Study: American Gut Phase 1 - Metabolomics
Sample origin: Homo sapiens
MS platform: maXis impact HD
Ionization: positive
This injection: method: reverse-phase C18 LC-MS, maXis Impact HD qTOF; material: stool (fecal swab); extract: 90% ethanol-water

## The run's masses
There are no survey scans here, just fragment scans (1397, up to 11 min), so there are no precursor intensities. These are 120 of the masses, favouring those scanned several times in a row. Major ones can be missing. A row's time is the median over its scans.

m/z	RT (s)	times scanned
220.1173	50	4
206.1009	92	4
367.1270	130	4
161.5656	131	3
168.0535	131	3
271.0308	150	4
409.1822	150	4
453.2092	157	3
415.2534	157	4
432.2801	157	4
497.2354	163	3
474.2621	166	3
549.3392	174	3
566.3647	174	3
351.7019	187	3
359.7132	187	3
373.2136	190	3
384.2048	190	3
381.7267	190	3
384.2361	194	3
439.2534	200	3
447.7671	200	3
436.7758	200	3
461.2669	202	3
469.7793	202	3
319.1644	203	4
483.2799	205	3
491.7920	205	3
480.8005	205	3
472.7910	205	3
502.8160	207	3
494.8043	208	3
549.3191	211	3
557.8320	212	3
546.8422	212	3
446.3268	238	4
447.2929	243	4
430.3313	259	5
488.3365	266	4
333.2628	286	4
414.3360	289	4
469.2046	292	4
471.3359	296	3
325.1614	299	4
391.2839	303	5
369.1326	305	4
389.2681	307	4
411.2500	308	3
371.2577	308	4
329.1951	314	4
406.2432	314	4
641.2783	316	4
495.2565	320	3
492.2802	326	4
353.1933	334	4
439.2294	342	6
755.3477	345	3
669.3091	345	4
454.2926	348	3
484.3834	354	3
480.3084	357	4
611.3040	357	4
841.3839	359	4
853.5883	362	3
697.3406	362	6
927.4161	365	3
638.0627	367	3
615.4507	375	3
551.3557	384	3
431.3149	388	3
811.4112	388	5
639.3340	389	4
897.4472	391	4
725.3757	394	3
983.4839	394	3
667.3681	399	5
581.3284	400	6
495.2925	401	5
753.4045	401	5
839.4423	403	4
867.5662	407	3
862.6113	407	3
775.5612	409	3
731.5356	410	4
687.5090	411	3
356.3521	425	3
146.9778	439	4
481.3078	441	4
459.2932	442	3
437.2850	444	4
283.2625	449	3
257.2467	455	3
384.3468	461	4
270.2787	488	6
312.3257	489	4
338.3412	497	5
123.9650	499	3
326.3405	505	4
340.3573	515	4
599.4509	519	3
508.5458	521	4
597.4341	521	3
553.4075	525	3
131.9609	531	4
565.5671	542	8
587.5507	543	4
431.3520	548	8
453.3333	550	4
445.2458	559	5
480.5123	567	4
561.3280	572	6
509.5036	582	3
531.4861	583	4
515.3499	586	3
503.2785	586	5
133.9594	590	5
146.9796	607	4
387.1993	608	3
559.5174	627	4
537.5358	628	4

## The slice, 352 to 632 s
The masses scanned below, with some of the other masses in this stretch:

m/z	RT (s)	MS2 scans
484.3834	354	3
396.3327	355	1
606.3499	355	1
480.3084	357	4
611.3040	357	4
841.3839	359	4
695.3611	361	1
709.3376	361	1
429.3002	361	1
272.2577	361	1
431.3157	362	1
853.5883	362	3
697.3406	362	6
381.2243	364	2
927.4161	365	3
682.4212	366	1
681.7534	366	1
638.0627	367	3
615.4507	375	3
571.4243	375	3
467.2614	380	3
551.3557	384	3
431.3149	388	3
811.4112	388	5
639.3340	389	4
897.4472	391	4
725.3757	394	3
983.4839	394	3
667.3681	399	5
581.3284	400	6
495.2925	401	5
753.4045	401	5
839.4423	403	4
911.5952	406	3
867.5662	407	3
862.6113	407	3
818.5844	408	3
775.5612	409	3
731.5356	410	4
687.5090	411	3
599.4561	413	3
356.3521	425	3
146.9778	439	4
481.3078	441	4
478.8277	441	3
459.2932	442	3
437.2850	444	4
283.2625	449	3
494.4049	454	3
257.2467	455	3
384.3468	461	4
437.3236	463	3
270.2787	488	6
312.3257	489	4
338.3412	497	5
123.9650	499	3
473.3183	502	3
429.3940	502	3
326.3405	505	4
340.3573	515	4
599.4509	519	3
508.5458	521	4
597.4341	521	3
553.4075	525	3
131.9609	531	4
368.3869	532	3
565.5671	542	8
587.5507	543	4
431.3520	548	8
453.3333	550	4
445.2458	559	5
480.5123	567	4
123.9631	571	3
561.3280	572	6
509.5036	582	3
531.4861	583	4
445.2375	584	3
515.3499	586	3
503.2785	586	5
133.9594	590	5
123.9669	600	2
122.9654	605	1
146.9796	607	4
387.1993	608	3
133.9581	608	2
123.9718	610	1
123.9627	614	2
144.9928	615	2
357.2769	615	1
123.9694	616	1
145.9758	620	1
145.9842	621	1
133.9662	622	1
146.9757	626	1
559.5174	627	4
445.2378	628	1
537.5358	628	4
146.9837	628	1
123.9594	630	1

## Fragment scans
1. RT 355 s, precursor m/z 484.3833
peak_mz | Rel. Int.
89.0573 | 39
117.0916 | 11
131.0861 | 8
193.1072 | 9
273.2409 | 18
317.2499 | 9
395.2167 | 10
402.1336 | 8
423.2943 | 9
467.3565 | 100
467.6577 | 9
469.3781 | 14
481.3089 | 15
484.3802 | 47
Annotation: Tentative composition C24H54NO8+. This scan alone may not settle the call. Estimated probability 0.73.
Peak assignments: 117.0916 = C6H13O2+; 131.0861 = C10H11+; 193.1072 = C8H17O5+; 467.3565 = C24H51O8+ loss of NH3; 484.3802 = C24H54NO8+ precursor
Structure candidates for C24H50O8 [M+NH4]+, most likely first: CCCCCCCCCCOCCOCCOCCOCCOCCOCCOCCO 0.27; CCCCCCCCCCC(O)COCCOCCOCCOCCOCCOCCO 0.04; other 0.69

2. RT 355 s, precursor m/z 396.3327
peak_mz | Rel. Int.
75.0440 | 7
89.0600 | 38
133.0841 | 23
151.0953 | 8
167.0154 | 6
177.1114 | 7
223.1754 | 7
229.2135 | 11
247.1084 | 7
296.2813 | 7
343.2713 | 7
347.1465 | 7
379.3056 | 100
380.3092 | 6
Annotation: Ion C20H46NO6+, likely [M+NH4]+ of C20H42O6; structure open. This scan alone may not settle the call. Estimated probability 0.90.
Peak assignments: 75.0440 = C3H7O2+; 89.0600 = C4H9O2+; 151.0953 = C6H15O4+; 177.1114 = C8H17O4+; 379.3056 = C20H43O6+ loss of NH3
Structure candidates for C20H42O6 [M+NH4]+, most likely first: 2-[2-[2-[2-(2-decoxyethoxy)ethoxy]ethoxy]ethoxy]ethanol, CCCCCCCCCCOCCOCCOCCOCCOCCO 0.40; CCCCCCC(C)CCOCCOCCOCCOCCOCCO 0.07; CCC(C)CCCCCCOCCOCCOCCOCCOCCO 0.06; CC(C)CCCC(C)CCOCCOCCOCCOCCOCCO 0.04; CC(C)CCCCCCCOCCOCCOCCOCCOCCO 0.03; other 0.40

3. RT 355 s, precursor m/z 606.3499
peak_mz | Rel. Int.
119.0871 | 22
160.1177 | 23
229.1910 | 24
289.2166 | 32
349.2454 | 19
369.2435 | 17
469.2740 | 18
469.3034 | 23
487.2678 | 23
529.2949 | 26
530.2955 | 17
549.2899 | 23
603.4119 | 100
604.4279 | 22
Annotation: Tentative composition C29H52NO12+. This scan alone may not settle the call.

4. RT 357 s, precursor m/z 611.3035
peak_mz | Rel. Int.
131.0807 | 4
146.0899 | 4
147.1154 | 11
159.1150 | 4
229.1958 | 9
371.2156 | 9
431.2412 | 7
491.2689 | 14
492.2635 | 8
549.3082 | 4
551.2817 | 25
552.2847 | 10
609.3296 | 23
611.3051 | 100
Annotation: Tentative composition C29H48NaO12+. This scan alone may not settle the call.

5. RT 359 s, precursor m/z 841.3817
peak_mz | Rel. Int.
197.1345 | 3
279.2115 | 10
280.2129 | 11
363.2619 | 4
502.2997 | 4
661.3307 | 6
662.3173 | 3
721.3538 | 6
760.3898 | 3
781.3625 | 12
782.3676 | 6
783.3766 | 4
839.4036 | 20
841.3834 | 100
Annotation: Tentative composition C39H62NaO18+. This ion alone may not settle the call. Estimated probability 0.78.
Peak assignments: 279.2115 = C21H27+; 662.3173 = C31H50O15+•; 760.3898 = C37H60O16+•; 841.3834 = C39H62NaO18+ precursor

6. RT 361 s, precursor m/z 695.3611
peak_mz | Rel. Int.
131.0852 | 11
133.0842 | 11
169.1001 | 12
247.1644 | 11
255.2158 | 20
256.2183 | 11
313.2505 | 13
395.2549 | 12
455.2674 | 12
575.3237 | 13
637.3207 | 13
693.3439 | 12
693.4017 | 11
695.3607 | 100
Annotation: Ion formula C36H55O13+; adduct and structure open. This scan alone may not settle the call.

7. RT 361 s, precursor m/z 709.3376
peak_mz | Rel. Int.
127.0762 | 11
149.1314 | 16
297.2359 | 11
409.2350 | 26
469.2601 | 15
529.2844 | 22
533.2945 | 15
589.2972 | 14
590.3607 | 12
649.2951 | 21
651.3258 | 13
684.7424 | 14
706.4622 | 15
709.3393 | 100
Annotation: Tentative composition C34H54NaO14+. This scan alone may not settle the call.

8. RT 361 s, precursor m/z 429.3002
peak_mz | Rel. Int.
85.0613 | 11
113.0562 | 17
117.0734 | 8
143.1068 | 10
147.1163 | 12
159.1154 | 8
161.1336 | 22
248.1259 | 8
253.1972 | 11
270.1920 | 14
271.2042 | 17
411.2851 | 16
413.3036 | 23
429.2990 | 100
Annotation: Ion formula C27H41O4+; adduct and structure open.

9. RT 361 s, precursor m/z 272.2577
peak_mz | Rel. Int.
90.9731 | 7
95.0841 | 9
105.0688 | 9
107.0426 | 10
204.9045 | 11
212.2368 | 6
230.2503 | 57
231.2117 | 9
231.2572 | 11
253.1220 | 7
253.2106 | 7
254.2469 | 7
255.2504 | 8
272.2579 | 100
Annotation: Tentative composition C16H34NO2+.

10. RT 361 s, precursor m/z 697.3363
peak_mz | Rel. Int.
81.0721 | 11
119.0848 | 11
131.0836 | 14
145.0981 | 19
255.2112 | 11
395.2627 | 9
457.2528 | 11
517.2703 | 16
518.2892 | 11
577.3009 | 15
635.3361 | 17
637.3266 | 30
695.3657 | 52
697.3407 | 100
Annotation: Tentative composition C33H54NaO14+. This scan alone may not settle the call.

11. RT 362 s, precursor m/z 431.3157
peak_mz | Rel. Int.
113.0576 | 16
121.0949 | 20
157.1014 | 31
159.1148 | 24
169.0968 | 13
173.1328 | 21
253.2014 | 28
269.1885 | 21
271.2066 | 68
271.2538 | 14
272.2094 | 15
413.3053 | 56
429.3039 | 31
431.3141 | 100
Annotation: Tentative composition C27H43O4+.

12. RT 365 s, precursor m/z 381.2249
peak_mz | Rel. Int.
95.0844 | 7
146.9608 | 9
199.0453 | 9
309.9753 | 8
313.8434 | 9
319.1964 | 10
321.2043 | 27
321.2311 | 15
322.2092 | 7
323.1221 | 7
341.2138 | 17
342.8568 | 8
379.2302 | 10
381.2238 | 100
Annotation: Tentative composition C19H34NaO6+. This scan alone may not settle the call.

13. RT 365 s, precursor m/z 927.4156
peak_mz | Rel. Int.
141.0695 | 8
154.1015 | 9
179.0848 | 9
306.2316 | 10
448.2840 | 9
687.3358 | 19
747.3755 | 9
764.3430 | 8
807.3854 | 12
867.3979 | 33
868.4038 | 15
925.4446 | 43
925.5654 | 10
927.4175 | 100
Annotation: Tentative composition C43H68NaO20+. This scan alone may not settle the call. Estimated probability 0.75.
Peak assignments: 141.0695 = C11H9+; 179.0848 = C14H11+; 867.3979 = C41H64NaO18+ loss of C2H4O2; 927.4175 = C43H68NaO20+ precursor

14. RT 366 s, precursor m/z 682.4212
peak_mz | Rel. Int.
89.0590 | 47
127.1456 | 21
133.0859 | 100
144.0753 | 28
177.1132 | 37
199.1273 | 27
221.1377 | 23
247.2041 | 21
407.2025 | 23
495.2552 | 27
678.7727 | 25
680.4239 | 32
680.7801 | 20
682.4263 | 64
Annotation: Fragments with one fitting formula: 133.0859 C6H13O3+, 89.0590 C4H9O2+. Often a marker: 133.0859 (polyethylene glycol unit), 89.0590 (polyethylene glycol unit); isomers are possible. Formula: undetermined. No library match.

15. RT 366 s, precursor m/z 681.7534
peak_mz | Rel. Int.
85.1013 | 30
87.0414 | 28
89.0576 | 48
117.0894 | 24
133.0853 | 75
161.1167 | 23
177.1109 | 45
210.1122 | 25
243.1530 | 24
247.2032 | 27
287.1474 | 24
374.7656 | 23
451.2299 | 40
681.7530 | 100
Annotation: Fragments with one fitting formula: 85.1013 C6H13+. Formula: undetermined. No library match.

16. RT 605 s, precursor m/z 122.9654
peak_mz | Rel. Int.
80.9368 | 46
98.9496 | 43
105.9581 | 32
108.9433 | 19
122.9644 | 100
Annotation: Reads as inorganic or metal-containing ion. Estimated probability 0.65.

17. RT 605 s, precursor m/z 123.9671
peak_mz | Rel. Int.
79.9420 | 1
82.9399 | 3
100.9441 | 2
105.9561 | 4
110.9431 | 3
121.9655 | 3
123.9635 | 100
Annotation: Reads as inorganic or metal-containing ion. Estimated probability 0.80.

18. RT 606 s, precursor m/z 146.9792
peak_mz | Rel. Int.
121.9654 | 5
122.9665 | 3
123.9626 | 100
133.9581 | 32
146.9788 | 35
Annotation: Reads as inorganic or metal-containing ion. Estimated probability 0.80.

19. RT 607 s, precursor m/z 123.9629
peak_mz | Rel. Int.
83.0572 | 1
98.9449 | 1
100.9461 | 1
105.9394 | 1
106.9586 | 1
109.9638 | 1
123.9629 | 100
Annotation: Reads as inorganic or metal-containing ion. Estimated probability 0.65.

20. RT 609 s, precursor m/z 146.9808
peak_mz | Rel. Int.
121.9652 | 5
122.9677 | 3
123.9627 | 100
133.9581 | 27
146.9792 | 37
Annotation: Reads as inorganic or metal-containing ion. Estimated probability 0.80.

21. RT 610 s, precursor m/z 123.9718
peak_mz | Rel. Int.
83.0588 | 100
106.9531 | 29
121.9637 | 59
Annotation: Reads as inorganic or metal-containing ion. Estimated probability 0.80.

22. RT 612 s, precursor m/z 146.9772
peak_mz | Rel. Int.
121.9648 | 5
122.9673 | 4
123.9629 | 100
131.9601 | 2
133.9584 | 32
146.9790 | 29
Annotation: Reads as inorganic or metal-containing ion. Estimated probability 0.80.

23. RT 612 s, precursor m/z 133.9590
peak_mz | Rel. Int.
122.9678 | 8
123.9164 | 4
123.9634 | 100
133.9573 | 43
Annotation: Reads as inorganic or metal-containing ion. This scan alone may not settle the call. Estimated probability 0.55.

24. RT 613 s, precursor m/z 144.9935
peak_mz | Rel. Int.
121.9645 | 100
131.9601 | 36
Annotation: Reads as inorganic or metal-containing ion. Estimated probability 0.80.

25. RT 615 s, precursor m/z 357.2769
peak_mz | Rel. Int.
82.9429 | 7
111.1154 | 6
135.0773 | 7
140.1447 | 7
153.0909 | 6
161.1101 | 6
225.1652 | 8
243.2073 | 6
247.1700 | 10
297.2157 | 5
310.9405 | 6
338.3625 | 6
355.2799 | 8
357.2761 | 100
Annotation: Ion formula C24H37O2+; adduct and structure open. This scan alone may not settle the call.

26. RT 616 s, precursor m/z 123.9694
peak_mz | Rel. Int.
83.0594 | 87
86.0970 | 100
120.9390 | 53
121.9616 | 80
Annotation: Reads as inorganic or metal-containing ion. This scan alone may not settle the call. Estimated probability 0.70.

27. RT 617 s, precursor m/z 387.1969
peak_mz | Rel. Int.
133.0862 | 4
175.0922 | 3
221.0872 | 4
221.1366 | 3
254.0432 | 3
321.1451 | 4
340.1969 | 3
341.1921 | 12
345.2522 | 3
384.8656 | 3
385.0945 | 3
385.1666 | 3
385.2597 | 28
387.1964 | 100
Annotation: Precursor loses CH2O2 to 341.1921. Fragments with one fitting formula: 133.0862 C6H13O3+. Formula: undetermined. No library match.

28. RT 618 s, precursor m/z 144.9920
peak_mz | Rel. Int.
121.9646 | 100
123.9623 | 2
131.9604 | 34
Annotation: Reads as inorganic or metal-containing ion. Estimated probability 0.80.

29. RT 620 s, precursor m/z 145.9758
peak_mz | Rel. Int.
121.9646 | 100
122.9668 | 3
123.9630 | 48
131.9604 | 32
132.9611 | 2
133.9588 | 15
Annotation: Reads as inorganic or metal-containing ion. Estimated probability 0.80.

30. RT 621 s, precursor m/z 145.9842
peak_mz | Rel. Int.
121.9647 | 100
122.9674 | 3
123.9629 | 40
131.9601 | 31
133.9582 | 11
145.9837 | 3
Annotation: Reads as inorganic or metal-containing ion. Estimated probability 0.80.

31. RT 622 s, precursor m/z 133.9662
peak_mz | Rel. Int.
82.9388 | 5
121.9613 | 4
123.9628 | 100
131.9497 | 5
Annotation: Reads as inorganic or metal-containing ion. Estimated probability 0.65.

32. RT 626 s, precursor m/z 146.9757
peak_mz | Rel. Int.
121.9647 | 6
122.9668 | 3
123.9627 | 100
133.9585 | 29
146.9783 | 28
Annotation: Reads as inorganic or metal-containing ion. Estimated probability 0.80.

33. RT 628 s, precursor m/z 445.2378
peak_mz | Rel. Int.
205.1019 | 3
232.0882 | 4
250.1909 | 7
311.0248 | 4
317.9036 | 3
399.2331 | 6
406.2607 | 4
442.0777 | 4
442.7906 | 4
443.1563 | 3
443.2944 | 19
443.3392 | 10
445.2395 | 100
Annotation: Tentative composition C27H30FN4O+. This scan alone may not settle the call.

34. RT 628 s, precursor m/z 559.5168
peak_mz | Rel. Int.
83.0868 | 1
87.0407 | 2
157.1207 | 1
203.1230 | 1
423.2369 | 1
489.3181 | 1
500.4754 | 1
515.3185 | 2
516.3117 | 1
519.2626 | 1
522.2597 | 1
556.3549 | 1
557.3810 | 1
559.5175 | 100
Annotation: Tentative composition C34H68N2NaO2+. This ion alone may not settle the call.

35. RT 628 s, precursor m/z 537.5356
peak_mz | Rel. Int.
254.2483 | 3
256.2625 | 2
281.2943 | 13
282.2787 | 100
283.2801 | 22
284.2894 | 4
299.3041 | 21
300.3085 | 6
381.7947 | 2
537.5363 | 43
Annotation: [M+H]+ of C34H68N2O2; a weak lead is N-[2-(hexadecanoylamino)ethyl]hexadecanamide, CCCCCCCCCCCCCCCC(=O)NCCNC(=O)CCCCCCCCCCCCCCC or something close to it. Estimated probability 0.67.
Peak assignments: 281.2943 = C18H37N2+; 282.2787 = C18H36NO+; 299.3041 = C18H39N2O+; 537.5363 = C34H69N2O2+ precursor

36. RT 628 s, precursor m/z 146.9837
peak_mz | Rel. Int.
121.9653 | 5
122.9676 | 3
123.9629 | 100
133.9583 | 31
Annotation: Reads as inorganic or metal-containing ion. Estimated probability 0.80.

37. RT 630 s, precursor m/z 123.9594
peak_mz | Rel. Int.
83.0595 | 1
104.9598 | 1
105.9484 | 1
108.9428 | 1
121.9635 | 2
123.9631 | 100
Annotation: Reads as inorganic or metal-containing ion. Estimated probability 0.65.

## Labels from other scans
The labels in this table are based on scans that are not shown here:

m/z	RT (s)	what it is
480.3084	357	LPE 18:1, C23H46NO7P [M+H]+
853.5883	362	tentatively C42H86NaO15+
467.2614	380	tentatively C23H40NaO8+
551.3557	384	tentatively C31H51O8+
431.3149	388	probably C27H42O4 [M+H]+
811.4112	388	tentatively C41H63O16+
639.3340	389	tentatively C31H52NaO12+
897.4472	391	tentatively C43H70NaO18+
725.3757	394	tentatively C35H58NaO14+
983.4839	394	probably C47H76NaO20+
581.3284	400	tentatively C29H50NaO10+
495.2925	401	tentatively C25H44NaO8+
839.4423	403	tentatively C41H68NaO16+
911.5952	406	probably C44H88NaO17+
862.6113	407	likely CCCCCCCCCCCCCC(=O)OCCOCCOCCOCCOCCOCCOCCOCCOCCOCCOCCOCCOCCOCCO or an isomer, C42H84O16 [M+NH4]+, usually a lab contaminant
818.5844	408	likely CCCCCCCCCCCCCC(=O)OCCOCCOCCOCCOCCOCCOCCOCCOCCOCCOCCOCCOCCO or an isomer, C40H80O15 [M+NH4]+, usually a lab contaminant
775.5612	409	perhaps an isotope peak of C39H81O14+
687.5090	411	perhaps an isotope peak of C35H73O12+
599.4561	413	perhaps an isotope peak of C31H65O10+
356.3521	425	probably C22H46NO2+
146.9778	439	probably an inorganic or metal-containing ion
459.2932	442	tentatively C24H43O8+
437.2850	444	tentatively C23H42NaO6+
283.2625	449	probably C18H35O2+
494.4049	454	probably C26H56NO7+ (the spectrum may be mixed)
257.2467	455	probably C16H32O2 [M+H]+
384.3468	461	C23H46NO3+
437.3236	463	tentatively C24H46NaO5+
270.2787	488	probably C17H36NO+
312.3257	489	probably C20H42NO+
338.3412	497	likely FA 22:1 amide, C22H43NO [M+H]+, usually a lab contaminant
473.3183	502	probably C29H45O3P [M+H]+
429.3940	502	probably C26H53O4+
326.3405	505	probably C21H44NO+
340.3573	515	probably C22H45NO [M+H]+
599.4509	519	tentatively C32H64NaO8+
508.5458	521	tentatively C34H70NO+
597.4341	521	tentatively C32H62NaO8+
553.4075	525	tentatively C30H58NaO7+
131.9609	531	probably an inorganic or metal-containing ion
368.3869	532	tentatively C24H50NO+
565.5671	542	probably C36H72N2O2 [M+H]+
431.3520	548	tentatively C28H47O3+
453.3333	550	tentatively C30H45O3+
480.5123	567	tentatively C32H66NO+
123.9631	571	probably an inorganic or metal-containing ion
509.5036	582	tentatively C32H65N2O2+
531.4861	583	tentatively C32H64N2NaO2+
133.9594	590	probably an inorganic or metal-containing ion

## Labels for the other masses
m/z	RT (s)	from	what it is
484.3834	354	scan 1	tentatively C24H54NO8+
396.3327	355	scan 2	probably C20H42O6 [M+NH4]+
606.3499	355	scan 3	tentatively C29H52NO12+
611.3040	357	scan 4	tentatively C29H48NaO12+
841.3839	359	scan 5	tentatively C39H62NaO18+
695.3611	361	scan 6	probably C36H55O13+
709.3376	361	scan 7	tentatively C34H54NaO14+
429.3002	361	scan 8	probably C27H41O4+
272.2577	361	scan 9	tentatively C16H34NO2+
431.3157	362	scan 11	tentatively C27H43O4+
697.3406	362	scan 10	tentatively C33H54NaO14+
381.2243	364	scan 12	tentatively C19H34NaO6+
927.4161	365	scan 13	tentatively C43H68NaO20+
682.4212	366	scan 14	unknown
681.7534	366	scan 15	unknown
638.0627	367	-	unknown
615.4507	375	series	probably an ethoxylated polymer, one of a series with steps of C2H4O
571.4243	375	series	probably an ethoxylated polymer, one of a series with steps of C2H4O
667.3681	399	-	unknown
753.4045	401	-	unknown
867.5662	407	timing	probably [M+Na]+ of the molecule that gives 862.6113 (C42H84O16), usually a lab contaminant
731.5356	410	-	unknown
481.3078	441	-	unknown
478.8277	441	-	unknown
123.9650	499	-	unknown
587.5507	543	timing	probably [M+Na]+ of the molecule that gives 565.5671 (C36H72N2O2)
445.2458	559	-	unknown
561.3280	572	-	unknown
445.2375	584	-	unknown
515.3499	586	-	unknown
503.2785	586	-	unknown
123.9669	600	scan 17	probably an inorganic or metal-containing ion
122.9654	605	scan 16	probably an inorganic or metal-containing ion
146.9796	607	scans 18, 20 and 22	probably an inorganic or metal-containing ion
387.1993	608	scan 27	unknown
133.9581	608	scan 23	probably an inorganic or metal-containing ion
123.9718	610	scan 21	probably an inorganic or metal-containing ion
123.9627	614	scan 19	probably an inorganic or metal-containing ion
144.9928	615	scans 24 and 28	probably an inorganic or metal-containing ion
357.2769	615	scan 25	probably C24H37O2+
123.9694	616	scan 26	probably an inorganic or metal-containing ion
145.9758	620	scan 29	probably an inorganic or metal-containing ion
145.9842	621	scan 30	probably an inorganic or metal-containing ion
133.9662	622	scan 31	probably an inorganic or metal-containing ion
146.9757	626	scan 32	probably an inorganic or metal-containing ion
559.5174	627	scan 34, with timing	probably [M+Na]+ of the molecule that gives 537.5358 (tentatively N-[2-(hexadecanoylamino)ethyl]hexadecanamide or an isomer), usually a lab contaminant
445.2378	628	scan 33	tentatively C27H30FN4O+
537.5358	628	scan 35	tentatively N-[2-(hexadecanoylamino)ethyl]hexadecanamide or an isomer, C34H68N2O2 [M+H]+, usually a lab contaminant
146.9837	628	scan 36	probably an inorganic or metal-containing ion
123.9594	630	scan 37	probably an inorganic or metal-containing ion

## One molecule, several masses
- At 407 s, 2 masses probably come from one molecule, likely CCCCCCCCCCCCCC(=O)OCCOCCOCCOCCOCCOCCOCCOCCOCCOCCOCCOCCOCCOCCO or an isomer (C42H84O16), usually a lab contaminant: 862.6113 [M+NH4]+ and 867.5662 [M+Na]+.
- At 542 s, 2 masses probably come from one molecule, C36H72N2O2: 565.5671 [M+H]+ and 587.5507 [M+Na]+.
- At 628 s, 2 masses probably come from one molecule, tentatively N-[2-(hexadecanoylamino)ethyl]hexadecanamide or an isomer (C34H68N2O2), usually a lab contaminant: 537.5358 [M+H]+ and 559.5174 [M+Na]+.